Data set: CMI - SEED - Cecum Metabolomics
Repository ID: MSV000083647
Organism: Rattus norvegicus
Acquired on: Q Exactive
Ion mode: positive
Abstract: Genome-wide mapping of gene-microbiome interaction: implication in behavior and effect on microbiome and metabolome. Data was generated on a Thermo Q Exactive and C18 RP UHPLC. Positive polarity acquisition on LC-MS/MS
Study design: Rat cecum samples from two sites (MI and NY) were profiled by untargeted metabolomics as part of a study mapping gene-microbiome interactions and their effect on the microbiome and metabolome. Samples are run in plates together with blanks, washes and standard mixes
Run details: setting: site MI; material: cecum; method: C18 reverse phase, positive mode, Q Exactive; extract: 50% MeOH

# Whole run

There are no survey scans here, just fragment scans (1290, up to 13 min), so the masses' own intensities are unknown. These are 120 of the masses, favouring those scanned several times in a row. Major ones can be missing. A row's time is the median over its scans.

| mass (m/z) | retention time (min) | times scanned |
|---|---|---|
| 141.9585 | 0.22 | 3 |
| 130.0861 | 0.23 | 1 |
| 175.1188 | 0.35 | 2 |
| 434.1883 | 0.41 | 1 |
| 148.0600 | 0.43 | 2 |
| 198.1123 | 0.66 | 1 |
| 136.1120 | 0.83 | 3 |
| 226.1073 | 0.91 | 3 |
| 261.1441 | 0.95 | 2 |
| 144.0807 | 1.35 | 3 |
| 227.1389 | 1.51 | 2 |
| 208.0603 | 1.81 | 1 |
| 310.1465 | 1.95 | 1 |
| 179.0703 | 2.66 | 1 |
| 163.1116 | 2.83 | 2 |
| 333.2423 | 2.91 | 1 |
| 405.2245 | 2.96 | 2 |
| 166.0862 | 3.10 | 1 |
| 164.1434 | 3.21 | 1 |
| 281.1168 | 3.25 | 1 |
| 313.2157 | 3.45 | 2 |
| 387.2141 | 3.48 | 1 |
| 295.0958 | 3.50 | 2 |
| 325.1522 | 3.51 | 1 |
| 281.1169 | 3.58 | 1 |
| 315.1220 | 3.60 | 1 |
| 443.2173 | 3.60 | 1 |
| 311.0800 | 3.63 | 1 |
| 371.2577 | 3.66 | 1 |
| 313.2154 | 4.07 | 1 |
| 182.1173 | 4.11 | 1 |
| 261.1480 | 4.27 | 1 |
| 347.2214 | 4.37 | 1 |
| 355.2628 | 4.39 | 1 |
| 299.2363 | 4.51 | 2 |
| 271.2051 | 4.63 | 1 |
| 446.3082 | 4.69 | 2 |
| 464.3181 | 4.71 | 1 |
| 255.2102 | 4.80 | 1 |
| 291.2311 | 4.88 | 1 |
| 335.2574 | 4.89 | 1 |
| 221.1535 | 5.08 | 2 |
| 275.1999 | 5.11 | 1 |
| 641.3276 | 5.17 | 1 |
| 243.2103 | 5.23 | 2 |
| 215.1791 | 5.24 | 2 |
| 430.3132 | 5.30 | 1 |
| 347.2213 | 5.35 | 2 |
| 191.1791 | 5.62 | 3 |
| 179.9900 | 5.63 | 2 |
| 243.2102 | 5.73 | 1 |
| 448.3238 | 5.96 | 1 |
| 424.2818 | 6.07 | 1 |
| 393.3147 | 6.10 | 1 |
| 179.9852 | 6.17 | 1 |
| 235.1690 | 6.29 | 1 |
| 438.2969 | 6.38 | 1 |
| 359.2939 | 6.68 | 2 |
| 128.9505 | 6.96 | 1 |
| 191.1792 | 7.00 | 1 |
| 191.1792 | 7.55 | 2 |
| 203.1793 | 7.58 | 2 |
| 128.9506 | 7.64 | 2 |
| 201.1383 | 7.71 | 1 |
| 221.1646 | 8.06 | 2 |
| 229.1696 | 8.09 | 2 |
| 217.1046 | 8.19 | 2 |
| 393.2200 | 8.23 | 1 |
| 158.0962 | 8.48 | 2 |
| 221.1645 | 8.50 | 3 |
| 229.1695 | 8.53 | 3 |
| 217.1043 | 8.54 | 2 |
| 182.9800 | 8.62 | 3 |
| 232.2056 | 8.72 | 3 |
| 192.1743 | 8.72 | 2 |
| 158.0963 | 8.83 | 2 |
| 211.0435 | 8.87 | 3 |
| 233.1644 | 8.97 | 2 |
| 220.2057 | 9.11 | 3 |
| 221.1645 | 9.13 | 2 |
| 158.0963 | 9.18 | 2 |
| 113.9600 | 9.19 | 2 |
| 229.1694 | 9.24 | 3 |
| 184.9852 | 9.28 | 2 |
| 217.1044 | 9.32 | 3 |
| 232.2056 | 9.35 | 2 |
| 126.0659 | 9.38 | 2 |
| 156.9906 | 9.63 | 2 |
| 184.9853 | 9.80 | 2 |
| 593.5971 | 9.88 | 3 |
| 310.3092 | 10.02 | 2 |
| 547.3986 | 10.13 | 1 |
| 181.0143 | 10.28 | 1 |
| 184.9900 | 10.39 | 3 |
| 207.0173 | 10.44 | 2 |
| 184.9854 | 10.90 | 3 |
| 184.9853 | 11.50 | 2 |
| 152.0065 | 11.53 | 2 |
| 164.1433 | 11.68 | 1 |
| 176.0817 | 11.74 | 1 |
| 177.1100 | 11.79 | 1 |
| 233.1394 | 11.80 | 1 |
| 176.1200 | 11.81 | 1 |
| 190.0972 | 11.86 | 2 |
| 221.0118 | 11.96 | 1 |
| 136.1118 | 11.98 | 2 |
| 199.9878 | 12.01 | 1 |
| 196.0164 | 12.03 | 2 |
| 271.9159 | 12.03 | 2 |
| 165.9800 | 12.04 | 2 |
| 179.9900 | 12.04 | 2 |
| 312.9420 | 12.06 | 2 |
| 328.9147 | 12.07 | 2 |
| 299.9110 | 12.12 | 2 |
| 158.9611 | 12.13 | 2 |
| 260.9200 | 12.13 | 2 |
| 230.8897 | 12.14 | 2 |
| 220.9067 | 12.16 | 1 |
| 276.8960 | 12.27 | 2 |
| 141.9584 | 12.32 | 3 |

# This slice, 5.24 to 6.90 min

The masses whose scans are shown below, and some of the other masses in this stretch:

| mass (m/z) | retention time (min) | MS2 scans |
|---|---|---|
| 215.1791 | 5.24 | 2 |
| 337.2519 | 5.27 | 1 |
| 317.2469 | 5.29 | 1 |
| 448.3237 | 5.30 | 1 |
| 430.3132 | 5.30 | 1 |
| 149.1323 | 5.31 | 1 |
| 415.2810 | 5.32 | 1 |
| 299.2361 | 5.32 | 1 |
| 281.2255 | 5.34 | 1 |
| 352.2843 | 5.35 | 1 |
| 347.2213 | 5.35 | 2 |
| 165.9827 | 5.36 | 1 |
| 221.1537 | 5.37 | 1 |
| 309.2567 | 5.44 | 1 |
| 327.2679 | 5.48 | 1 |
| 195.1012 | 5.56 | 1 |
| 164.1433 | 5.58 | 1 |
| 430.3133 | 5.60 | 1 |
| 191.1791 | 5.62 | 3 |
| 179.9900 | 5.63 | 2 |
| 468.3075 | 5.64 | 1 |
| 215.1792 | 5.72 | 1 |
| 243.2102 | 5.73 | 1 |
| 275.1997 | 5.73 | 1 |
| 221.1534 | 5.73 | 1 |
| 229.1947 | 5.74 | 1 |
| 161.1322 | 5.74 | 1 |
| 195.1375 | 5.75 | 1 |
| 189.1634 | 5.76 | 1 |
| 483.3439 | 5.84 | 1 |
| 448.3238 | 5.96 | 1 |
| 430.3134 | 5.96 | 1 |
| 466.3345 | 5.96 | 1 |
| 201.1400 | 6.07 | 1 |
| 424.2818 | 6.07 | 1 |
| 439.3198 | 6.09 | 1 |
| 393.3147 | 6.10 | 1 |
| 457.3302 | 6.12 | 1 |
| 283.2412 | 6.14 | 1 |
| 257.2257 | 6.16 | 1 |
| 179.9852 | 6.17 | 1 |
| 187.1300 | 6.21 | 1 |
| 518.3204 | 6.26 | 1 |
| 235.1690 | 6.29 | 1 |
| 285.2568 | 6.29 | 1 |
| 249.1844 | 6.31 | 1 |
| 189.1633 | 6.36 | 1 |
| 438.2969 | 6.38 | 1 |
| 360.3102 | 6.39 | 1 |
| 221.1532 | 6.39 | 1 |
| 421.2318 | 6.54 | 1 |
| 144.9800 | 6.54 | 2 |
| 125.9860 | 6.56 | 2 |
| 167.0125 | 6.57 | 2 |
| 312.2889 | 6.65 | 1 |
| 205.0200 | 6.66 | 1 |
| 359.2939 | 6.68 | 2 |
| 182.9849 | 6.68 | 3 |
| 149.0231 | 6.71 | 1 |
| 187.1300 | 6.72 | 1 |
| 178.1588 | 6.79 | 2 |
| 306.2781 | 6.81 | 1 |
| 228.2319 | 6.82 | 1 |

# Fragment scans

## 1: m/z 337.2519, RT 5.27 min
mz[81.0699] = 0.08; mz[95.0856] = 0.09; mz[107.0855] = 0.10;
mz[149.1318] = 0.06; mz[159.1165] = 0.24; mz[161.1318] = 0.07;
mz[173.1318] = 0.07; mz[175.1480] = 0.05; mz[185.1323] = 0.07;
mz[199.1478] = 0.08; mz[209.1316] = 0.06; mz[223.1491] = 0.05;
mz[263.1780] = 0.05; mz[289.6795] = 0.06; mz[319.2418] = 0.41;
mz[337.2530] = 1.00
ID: Composition C24H33O+; not identified further. Likely class: Steroids and steroid derivatives. May be an in-source fragment.
Annotated peaks:
m/z 81.0699 C6H9+
m/z 95.0856 C7H11+
m/z 107.0855 C8H11+
m/z 149.1318 C11H17+
m/z 159.1165 C12H15+
m/z 161.1318 C12H17+
m/z 173.1318 C13H17+
m/z 175.1480 C13H19+
m/z 185.1323 C14H17+
m/z 199.1478 C15H19+
m/z 209.1316 C16H17+
m/z 319.2418 C24H31+
m/z 337.2530 precursor

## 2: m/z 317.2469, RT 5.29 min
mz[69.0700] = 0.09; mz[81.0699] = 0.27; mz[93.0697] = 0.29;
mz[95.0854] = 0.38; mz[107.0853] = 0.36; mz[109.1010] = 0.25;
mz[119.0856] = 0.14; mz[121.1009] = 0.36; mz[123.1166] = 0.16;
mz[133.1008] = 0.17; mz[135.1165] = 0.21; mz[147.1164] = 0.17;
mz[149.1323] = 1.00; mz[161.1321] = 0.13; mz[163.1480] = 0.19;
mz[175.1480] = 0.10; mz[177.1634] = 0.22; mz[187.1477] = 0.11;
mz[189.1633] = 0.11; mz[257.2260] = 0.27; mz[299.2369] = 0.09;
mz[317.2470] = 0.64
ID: Composition C21H33O2+; not identified further.
Annotated peaks:
m/z 69.0700 C5H9+
m/z 81.0699 C6H9+
m/z 93.0697 C7H9+
m/z 95.0854 C7H11+
m/z 107.0853 C8H11+
m/z 109.1010 C8H13+
m/z 119.0856 C9H11+
m/z 121.1009 C9H13+
m/z 123.1166 C9H15+
m/z 133.1008 C10H13+
m/z 135.1165 C10H15+
m/z 147.1164 C11H15+
m/z 149.1323 C11H17+
m/z 161.1321 C12H17+
m/z 163.1480 C12H19+
m/z 175.1480 C13H19+
m/z 177.1634 C13H21+
m/z 187.1477 C14H19+
m/z 189.1633 C14H21+
m/z 257.2260 C19H29+
m/z 299.2369 C21H31O+
m/z 317.2470 precursor

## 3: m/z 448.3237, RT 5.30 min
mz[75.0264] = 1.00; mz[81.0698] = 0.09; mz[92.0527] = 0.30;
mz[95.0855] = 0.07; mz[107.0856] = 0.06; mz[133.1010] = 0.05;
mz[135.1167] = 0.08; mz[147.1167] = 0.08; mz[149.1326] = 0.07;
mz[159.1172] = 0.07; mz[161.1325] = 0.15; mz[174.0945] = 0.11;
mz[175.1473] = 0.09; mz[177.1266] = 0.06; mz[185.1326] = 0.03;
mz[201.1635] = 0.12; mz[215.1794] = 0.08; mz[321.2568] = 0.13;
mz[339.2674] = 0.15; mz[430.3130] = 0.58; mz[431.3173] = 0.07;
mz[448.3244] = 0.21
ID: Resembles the [M+H-H2O]+ spectrum of Met-HDCA (CSCCC(NC(=O)CCC(C)C1CCC2C3CC(O)C4CC(O)CCC4(C)C3CCC12C)C(=O)O, m/z 506.3299); the precursor differs by -C2H2O2. (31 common, 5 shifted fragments) That gives C27H46NO2S+. The link is tentative.
Annotated peaks:
m/z 75.0264 C3H7S+
m/z 81.0698 C6H9+
m/z 92.0527 C3H10NS+
m/z 95.0855 C7H11+
m/z 107.0856 C8H11+
m/z 133.1010 C10H13+
m/z 135.1167 C10H15+
m/z 147.1167 C11H15+
m/z 149.1326 C11H17+
m/z 159.1172 C12H15+
m/z 161.1325 C12H17+
m/z 174.0945 C8H16NOS+
m/z 175.1473 C13H19+
m/z 177.1266 C12H17O+
m/z 185.1326 C14H17+
m/z 201.1635 C15H21+
m/z 215.1794 C16H23+
m/z 321.2568 C24H33+
m/z 339.2674 C24H35O+
m/z 430.3130 C27H44NOS+
m/z 448.3244 precursor

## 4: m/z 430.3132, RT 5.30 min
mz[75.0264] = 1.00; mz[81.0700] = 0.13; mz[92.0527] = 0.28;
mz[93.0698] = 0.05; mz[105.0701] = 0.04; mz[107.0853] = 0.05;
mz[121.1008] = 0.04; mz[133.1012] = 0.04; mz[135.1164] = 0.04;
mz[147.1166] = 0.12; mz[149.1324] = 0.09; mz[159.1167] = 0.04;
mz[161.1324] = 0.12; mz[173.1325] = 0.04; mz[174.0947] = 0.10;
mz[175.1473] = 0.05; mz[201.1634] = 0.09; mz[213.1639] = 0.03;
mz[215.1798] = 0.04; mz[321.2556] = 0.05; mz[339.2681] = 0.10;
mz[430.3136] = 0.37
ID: Ion formula probably C27H44NOS+.
Annotated peaks:
m/z 75.0264 C3H7S+
m/z 81.0700 C6H9+
m/z 92.0527 C3H10NS+
m/z 93.0698 C7H9+
m/z 107.0853 C8H11+
m/z 121.1008 C9H13+
m/z 147.1166 C11H15+
m/z 149.1324 C11H17+
m/z 159.1167 C12H15+
m/z 161.1324 C12H17+
m/z 174.0947 C8H16NOS+
m/z 175.1473 C13H19+
m/z 201.1634 C15H21+
m/z 215.1798 C16H23+
m/z 339.2681 C24H35O+
m/z 430.3136 precursor

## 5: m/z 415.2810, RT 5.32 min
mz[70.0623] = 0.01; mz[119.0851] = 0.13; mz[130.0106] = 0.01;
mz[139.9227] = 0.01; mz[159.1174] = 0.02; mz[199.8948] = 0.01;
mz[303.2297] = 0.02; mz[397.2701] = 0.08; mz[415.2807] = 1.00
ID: Ion C24H40NaO4+, likely [M+Na]+ of C24H40O4; structure open.
Structure candidates for C24H40O4 [M+Na]+, most likely first:
3-keto Petromyzonol, CC(CCCO)C1CCC2C3C(O)CC4CC(=O)CCC4(C)C3CC(O)C12C 9%
Deoxycholic acid, CC(CCC(=O)O)C1CCC2C3CCC4CC(O)CCC4(C)C3CC(O)C12C 8%
Hyodeoxycholic acid, CC(CCC(=O)O)C1CCC2C3CC(O)C4CC(O)CCC4(C)C3CCC12C 3%
something else 80%
Annotated peaks:
m/z 119.0851 C9H11+
m/z 159.1174 C12H15+
m/z 303.2297 C18H32NaO2+
m/z 397.2701 C24H38NaO3+
m/z 415.2807 precursor

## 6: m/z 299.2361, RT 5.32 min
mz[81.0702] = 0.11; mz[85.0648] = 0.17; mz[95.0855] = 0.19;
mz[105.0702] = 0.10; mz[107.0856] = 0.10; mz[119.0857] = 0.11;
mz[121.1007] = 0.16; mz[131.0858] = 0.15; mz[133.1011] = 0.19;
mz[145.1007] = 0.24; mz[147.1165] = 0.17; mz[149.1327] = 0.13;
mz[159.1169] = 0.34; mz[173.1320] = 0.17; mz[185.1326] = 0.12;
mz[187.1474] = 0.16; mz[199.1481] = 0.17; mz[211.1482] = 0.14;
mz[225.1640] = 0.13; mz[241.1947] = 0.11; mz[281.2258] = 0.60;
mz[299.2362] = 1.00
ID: Composition C21H31O+; not identified further. Likely class: Steroids and steroid derivatives.
Annotated peaks:
m/z 81.0702 C6H9+
m/z 85.0648 C5H9O+
m/z 95.0855 C7H11+
m/z 105.0702 C8H9+
m/z 107.0856 C8H11+
m/z 119.0857 C9H11+
m/z 121.1007 C9H13+
m/z 131.0858 C10H11+
m/z 133.1011 C10H13+
m/z 145.1007 C11H13+
m/z 147.1165 C11H15+
m/z 149.1327 C11H17+
m/z 159.1169 C12H15+
m/z 173.1320 C13H17+
m/z 185.1326 C14H17+
m/z 187.1474 C14H19+
m/z 199.1481 C15H19+
m/z 211.1482 C16H19+
m/z 225.1640 C17H21+
m/z 241.1947 C18H25+
m/z 281.2258 C21H29+
m/z 299.2362 precursor

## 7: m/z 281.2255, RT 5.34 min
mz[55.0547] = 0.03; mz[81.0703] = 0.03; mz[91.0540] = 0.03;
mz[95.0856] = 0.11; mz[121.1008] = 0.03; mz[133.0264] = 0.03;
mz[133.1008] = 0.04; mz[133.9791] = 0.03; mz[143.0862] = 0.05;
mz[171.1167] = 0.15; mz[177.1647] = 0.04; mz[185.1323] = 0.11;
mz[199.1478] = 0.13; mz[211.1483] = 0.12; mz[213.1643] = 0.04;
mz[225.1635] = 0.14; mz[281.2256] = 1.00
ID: Composition C21H29+; not identified further.
Annotated peaks:
m/z 55.0547 C4H7+
m/z 81.0703 C6H9+
m/z 91.0540 C7H7+
m/z 95.0856 C7H11+
m/z 121.1008 C9H13+
m/z 133.1008 C10H13+
m/z 143.0862 C11H11+
m/z 171.1167 C13H15+
m/z 185.1323 C14H17+
m/z 199.1478 C15H19+
m/z 211.1483 C16H19+
m/z 213.1643 C16H21+
m/z 225.1635 C17H21+
m/z 281.2256 precursor

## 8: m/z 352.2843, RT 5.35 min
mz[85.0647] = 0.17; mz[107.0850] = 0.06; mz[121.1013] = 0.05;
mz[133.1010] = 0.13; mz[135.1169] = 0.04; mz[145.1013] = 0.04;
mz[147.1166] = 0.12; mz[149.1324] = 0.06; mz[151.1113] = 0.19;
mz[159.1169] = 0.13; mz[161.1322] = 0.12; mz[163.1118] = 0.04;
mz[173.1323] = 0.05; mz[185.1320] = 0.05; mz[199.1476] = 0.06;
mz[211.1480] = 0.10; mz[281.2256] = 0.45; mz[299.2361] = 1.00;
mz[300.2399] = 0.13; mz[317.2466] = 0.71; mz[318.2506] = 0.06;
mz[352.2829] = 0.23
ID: Composition C21H38NO3+; not identified further. Likely class: Steroids and steroid derivatives.
Annotated peaks:
m/z 85.0647 C5H9O+
m/z 107.0850 C8H11+
m/z 121.1013 C9H13+
m/z 133.1010 C10H13+
m/z 135.1169 C10H15+
m/z 145.1013 C11H13+
m/z 147.1166 C11H15+
m/z 149.1324 C11H17+
m/z 151.1113 C10H15O+
m/z 159.1169 C12H15+
m/z 161.1322 C12H17+
m/z 163.1118 C11H15O+
m/z 173.1323 C13H17+
m/z 185.1320 C14H17+
m/z 281.2256 C21H29+
m/z 299.2361 C21H31O+
m/z 317.2466 C21H33O2+
m/z 352.2829 precursor

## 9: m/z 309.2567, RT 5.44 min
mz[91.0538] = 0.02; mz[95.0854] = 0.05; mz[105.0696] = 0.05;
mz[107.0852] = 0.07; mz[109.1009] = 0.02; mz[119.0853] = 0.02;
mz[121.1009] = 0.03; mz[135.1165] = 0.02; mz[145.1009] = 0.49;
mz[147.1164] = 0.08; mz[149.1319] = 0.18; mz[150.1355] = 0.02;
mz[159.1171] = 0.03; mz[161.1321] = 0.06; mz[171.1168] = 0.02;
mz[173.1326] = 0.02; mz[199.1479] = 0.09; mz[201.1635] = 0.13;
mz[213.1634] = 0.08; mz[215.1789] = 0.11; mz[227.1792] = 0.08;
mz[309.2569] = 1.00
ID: Composition C23H33+; not identified further. May be an in-source fragment.
Annotated peaks:
m/z 91.0538 C7H7+
m/z 95.0854 C7H11+
m/z 105.0696 C8H9+
m/z 107.0852 C8H11+
m/z 119.0853 C9H11+
m/z 121.1009 C9H13+
m/z 145.1009 C11H13+
m/z 147.1164 C11H15+
m/z 149.1319 C11H17+
m/z 159.1171 C12H15+
m/z 161.1321 C12H17+
m/z 199.1479 C15H19+
m/z 201.1635 C15H21+
m/z 213.1634 C16H21+
m/z 215.1789 C16H23+
m/z 227.1792 C17H23+
m/z 309.2569 precursor

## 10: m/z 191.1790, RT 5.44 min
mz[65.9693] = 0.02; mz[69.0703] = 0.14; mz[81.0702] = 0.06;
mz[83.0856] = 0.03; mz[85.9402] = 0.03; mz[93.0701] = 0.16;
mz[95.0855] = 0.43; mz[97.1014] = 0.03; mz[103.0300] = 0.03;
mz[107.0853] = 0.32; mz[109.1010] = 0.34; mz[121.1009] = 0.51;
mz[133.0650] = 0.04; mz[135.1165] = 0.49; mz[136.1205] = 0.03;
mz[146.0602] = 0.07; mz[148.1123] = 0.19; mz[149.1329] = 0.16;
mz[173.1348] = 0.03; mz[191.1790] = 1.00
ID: Composition C14H23+; not identified further.
Annotated peaks:
m/z 69.0703 C5H9+
m/z 81.0702 C6H9+
m/z 83.0856 C6H11+
m/z 93.0701 C7H9+
m/z 95.0855 C7H11+
m/z 97.1014 C7H13+
m/z 107.0853 C8H11+
m/z 109.1010 C8H13+
m/z 121.1009 C9H13+
m/z 135.1165 C10H15+
m/z 149.1329 C11H17+
m/z 191.1790 precursor

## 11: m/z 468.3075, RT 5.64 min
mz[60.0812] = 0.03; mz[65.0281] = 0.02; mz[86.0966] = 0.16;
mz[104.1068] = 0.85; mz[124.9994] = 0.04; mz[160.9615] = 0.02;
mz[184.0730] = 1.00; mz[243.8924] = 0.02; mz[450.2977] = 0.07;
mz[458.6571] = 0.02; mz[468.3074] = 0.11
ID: [M+H]+ of LPC 14:0, C22H46NO7P (rule-based lipid annotation).
Annotated peaks:
m/z 86.0966 C5H12N+
m/z 104.1068 C5H14NO+
m/z 124.9994 C2H6O4P+
m/z 184.0730 C5H15NO4P+
m/z 450.2977 C22H45NO6P+
m/z 468.3074 precursor

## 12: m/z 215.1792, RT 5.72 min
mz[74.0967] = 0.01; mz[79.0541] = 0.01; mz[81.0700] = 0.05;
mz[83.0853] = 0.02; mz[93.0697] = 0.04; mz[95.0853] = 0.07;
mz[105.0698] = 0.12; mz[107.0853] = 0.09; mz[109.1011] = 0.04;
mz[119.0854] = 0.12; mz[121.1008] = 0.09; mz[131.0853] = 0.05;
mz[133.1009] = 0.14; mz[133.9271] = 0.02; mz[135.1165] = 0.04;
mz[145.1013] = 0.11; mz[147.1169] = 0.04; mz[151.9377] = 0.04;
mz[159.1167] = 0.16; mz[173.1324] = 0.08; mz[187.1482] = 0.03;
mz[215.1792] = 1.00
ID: Composition C16H23+; not identified further.
Annotated peaks:
m/z 79.0541 C6H7+
m/z 81.0700 C6H9+
m/z 83.0853 C6H11+
m/z 93.0697 C7H9+
m/z 95.0853 C7H11+
m/z 105.0698 C8H9+
m/z 107.0853 C8H11+
m/z 109.1011 C8H13+
m/z 119.0854 C9H11+
m/z 121.1008 C9H13+
m/z 131.0853 C10H11+
m/z 133.1009 C10H13+
m/z 135.1165 C10H15+
m/z 145.1013 C11H13+
m/z 147.1169 C11H15+
m/z 159.1167 C12H15+
m/z 173.1324 C13H17+
m/z 187.1482 C14H19+
m/z 215.1792 precursor

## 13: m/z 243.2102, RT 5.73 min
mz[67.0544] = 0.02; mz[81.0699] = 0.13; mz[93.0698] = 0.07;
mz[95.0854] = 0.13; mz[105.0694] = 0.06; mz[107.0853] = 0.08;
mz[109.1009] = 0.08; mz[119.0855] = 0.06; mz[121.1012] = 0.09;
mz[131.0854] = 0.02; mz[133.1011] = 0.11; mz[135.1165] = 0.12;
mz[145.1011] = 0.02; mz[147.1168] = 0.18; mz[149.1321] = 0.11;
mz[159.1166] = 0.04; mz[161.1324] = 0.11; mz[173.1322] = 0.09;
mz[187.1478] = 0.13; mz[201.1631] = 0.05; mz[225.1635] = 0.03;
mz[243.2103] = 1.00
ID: Composition C18H27+; not identified further.
Annotated peaks:
m/z 67.0544 C5H7+
m/z 81.0699 C6H9+
m/z 93.0698 C7H9+
m/z 95.0854 C7H11+
m/z 105.0694 C8H9+
m/z 107.0853 C8H11+
m/z 109.1009 C8H13+
m/z 119.0855 C9H11+
m/z 121.1012 C9H13+
m/z 131.0854 C10H11+
m/z 133.1011 C10H13+
m/z 135.1165 C10H15+
m/z 145.1011 C11H13+
m/z 147.1168 C11H15+
m/z 149.1321 C11H17+
m/z 159.1166 C12H15+
m/z 161.1324 C12H17+
m/z 173.1322 C13H17+
m/z 187.1478 C14H19+
m/z 201.1631 C15H21+
m/z 243.2103 precursor

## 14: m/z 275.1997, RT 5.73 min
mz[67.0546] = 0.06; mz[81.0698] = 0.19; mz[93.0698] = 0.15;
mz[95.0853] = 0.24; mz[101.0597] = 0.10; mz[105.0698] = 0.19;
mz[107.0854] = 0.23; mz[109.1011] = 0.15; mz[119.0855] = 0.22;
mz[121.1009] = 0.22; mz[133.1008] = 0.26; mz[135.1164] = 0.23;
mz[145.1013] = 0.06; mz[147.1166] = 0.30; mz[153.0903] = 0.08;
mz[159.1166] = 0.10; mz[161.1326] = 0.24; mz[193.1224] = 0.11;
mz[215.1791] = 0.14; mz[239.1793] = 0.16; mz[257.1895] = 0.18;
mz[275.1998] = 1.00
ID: Composition C18H27O2+; not identified further. Likely class: Fatty Acyls.
Annotated peaks:
m/z 67.0546 C5H7+
m/z 81.0698 C6H9+
m/z 93.0698 C7H9+
m/z 95.0853 C7H11+
m/z 101.0597 C5H9O2+
m/z 105.0698 C8H9+
m/z 107.0854 C8H11+
m/z 109.1011 C8H13+
m/z 119.0855 C9H11+
m/z 121.1009 C9H13+
m/z 133.1008 C10H13+
m/z 135.1164 C10H15+
m/z 145.1013 C11H13+
m/z 147.1166 C11H15+
m/z 153.0903 C9H13O2+
m/z 159.1166 C12H15+
m/z 161.1326 C12H17+
m/z 193.1224 C12H17O2+
m/z 215.1791 C16H23+
m/z 239.1793 C18H23+
m/z 257.1895 C18H25O+
m/z 275.1998 precursor

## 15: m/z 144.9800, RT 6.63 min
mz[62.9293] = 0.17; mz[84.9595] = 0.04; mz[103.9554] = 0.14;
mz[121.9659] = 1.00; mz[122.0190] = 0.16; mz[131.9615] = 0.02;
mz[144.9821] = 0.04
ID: Reads as inorganic or metal-containing ion.

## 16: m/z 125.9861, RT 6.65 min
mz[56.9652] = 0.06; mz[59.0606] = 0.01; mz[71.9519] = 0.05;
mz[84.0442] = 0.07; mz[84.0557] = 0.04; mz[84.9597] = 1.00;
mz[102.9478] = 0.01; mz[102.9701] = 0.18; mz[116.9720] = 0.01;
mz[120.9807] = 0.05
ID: Reads as calcium adduct ion (CaC3H4NO2+).

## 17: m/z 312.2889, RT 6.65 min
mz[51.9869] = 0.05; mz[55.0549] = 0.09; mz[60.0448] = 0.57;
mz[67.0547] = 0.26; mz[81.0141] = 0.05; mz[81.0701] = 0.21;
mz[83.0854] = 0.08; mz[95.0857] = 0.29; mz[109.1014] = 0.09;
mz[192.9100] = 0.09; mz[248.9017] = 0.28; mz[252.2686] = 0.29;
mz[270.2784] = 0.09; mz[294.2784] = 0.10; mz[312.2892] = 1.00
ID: A weak lead: Cer 19:0;O2, C19H39NO3, [M+H-H2O]+.
Annotated peaks:
m/z 55.0549 C4H7+
m/z 60.0448 C2H6NO+
m/z 67.0547 C5H7+
m/z 81.0701 C6H9+
m/z 83.0854 C6H11+
m/z 95.0857 C7H11+
m/z 109.1014 C8H13+
m/z 252.2686 C17H34N+
m/z 270.2784 C17H36NO+
m/z 294.2784 C19H36NO+
m/z 312.2892 precursor

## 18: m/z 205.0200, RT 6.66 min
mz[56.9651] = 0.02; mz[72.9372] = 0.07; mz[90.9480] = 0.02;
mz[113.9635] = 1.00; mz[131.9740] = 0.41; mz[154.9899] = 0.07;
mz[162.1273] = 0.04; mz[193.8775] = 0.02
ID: Reads as inorganic or metal-containing ion.

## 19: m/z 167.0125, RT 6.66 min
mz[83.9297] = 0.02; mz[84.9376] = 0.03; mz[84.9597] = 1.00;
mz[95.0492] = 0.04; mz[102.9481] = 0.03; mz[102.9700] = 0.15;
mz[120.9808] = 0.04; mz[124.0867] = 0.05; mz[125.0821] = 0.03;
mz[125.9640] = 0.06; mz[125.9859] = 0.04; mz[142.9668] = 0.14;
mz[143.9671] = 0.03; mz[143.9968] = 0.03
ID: Reads as inorganic or metal-containing ion.

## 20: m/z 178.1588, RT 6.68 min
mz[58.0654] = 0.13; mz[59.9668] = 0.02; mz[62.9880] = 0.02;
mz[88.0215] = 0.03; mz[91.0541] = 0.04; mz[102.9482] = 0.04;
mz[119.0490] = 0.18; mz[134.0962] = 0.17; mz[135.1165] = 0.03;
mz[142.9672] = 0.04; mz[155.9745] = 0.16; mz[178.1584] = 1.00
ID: Ion formula probably C12H20N+.

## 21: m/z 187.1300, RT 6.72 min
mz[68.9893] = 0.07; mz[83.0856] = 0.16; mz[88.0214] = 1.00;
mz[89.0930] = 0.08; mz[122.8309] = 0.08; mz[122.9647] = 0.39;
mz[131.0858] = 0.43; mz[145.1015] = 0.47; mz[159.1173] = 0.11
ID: Not annotated.

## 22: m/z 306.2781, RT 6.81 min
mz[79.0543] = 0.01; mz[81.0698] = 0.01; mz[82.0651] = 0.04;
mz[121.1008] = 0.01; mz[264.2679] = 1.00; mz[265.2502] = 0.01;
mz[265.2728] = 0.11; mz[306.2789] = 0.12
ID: Ion formula probably C20H36NO+.
Annotated peaks:
m/z 82.0651 C5H8N+
m/z 264.2679 C18H34N+
m/z 306.2789 precursor

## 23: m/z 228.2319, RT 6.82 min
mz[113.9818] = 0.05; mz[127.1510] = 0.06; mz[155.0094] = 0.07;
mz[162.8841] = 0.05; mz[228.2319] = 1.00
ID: Ion formula probably C14H30NO+.

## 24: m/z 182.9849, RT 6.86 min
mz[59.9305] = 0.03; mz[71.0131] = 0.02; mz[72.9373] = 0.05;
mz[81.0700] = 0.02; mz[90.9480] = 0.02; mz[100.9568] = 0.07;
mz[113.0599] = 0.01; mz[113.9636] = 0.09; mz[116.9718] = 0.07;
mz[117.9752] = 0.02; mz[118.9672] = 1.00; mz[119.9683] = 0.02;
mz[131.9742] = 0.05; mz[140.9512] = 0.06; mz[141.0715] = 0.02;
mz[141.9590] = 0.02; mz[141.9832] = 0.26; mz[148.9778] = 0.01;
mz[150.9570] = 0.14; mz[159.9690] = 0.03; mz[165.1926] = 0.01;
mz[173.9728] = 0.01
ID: Reads as inorganic or metal-containing ion.

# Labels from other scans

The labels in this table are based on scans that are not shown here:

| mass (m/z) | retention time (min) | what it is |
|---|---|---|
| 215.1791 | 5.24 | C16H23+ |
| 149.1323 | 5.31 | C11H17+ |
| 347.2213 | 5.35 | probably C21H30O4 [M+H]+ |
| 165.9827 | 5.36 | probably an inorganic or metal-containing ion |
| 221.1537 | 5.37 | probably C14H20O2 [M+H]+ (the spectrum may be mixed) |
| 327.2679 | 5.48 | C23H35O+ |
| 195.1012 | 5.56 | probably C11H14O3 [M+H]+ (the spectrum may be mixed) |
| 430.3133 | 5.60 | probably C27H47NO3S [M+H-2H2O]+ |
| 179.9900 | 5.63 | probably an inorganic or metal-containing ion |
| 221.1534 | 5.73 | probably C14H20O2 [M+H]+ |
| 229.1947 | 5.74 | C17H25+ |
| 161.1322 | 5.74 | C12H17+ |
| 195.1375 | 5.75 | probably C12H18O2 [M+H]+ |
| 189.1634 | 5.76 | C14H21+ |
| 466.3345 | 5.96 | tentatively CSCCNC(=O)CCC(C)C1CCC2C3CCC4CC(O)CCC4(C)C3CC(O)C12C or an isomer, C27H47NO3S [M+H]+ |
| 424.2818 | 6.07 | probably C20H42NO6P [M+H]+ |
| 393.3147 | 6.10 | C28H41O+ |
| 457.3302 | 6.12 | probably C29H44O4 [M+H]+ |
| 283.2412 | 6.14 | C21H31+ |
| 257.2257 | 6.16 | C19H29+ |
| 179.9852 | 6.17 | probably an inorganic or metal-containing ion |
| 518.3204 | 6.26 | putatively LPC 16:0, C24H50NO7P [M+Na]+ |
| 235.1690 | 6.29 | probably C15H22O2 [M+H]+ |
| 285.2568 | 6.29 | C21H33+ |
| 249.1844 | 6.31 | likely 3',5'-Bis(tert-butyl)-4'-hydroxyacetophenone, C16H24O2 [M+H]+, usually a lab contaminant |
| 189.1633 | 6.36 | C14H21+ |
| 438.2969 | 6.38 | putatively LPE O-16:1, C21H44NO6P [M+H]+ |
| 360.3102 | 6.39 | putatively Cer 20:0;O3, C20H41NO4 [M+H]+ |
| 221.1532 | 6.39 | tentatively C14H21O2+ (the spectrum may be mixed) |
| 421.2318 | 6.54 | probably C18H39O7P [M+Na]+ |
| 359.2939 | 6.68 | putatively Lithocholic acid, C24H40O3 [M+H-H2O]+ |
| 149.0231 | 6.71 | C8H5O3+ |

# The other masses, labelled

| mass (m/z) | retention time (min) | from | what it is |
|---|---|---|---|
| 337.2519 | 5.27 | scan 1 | C24H33O+ |
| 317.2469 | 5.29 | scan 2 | C21H33O2+ |
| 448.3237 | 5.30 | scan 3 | C27H46NO2S+ |
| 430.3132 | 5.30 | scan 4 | tentatively C27H44NOS+ |
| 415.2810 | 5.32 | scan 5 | probably C24H40O4 [M+Na]+ |
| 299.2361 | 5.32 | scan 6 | C21H31O+ |
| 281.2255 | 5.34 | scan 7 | C21H29+ |
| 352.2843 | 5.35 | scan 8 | C21H38NO3+ |
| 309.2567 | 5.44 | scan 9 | probably C23H33+ |
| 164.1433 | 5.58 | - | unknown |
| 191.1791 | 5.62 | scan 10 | C14H23+ |
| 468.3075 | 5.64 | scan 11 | LPC 14:0, C22H46NO7P [M+H]+ |
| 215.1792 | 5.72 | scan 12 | C16H23+ |
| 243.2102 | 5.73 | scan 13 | C18H27+ |
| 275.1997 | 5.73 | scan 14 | C18H27O2+ |
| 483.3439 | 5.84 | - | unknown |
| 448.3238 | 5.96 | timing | probably [M+H-H2O]+ of the molecule that gives 466.3345 (C27H47NO3S) |
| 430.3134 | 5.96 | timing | probably [M+H-2H2O]+ of the molecule that gives 466.3345 (C27H47NO3S) |
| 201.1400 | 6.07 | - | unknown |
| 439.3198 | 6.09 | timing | probably [M+H-H2O]+ of the molecule that gives 457.3302 (C29H44O4) |
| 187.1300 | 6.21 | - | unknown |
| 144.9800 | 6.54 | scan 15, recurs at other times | probably an inorganic or metal-containing ion (perhaps background, or a peak's tail) |
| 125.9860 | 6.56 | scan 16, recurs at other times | probably a calcium adduct ion (perhaps background, or a peak's tail) |
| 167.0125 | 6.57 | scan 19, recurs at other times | probably an inorganic or metal-containing ion (perhaps background, or a peak's tail) |
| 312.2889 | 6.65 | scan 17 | tentatively Cer 19:0;O2, C19H39NO3 [M+H-H2O]+ |
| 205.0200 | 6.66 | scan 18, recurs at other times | probably an inorganic or metal-containing ion (perhaps background, or a peak's tail) |
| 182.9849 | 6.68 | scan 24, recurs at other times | probably an inorganic or metal-containing ion (perhaps background, or a peak's tail) |
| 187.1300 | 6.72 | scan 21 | unknown |
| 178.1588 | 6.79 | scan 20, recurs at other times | tentatively C12H20N+ (perhaps background, or a peak's tail) |
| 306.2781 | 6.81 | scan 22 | tentatively C20H36NO+ |
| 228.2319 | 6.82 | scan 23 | tentatively C14H30NO+ |

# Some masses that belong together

- At 5.96 min, 3 masses probably come from one molecule, tentatively CSCCNC(=O)CCC(C)C1CCC2C3CCC4CC(O)CCC4(C)C3CC(O)C12C or an isomer (C27H47NO3S): 466.3345 [M+H]+, 448.3238 [M+H-H2O]+ and 430.3134 [M+H-2H2O]+.
- At 6.12 min, 2 masses probably come from one molecule, C29H44O4: 457.3302 [M+H]+ and 439.3198 [M+H-H2O]+.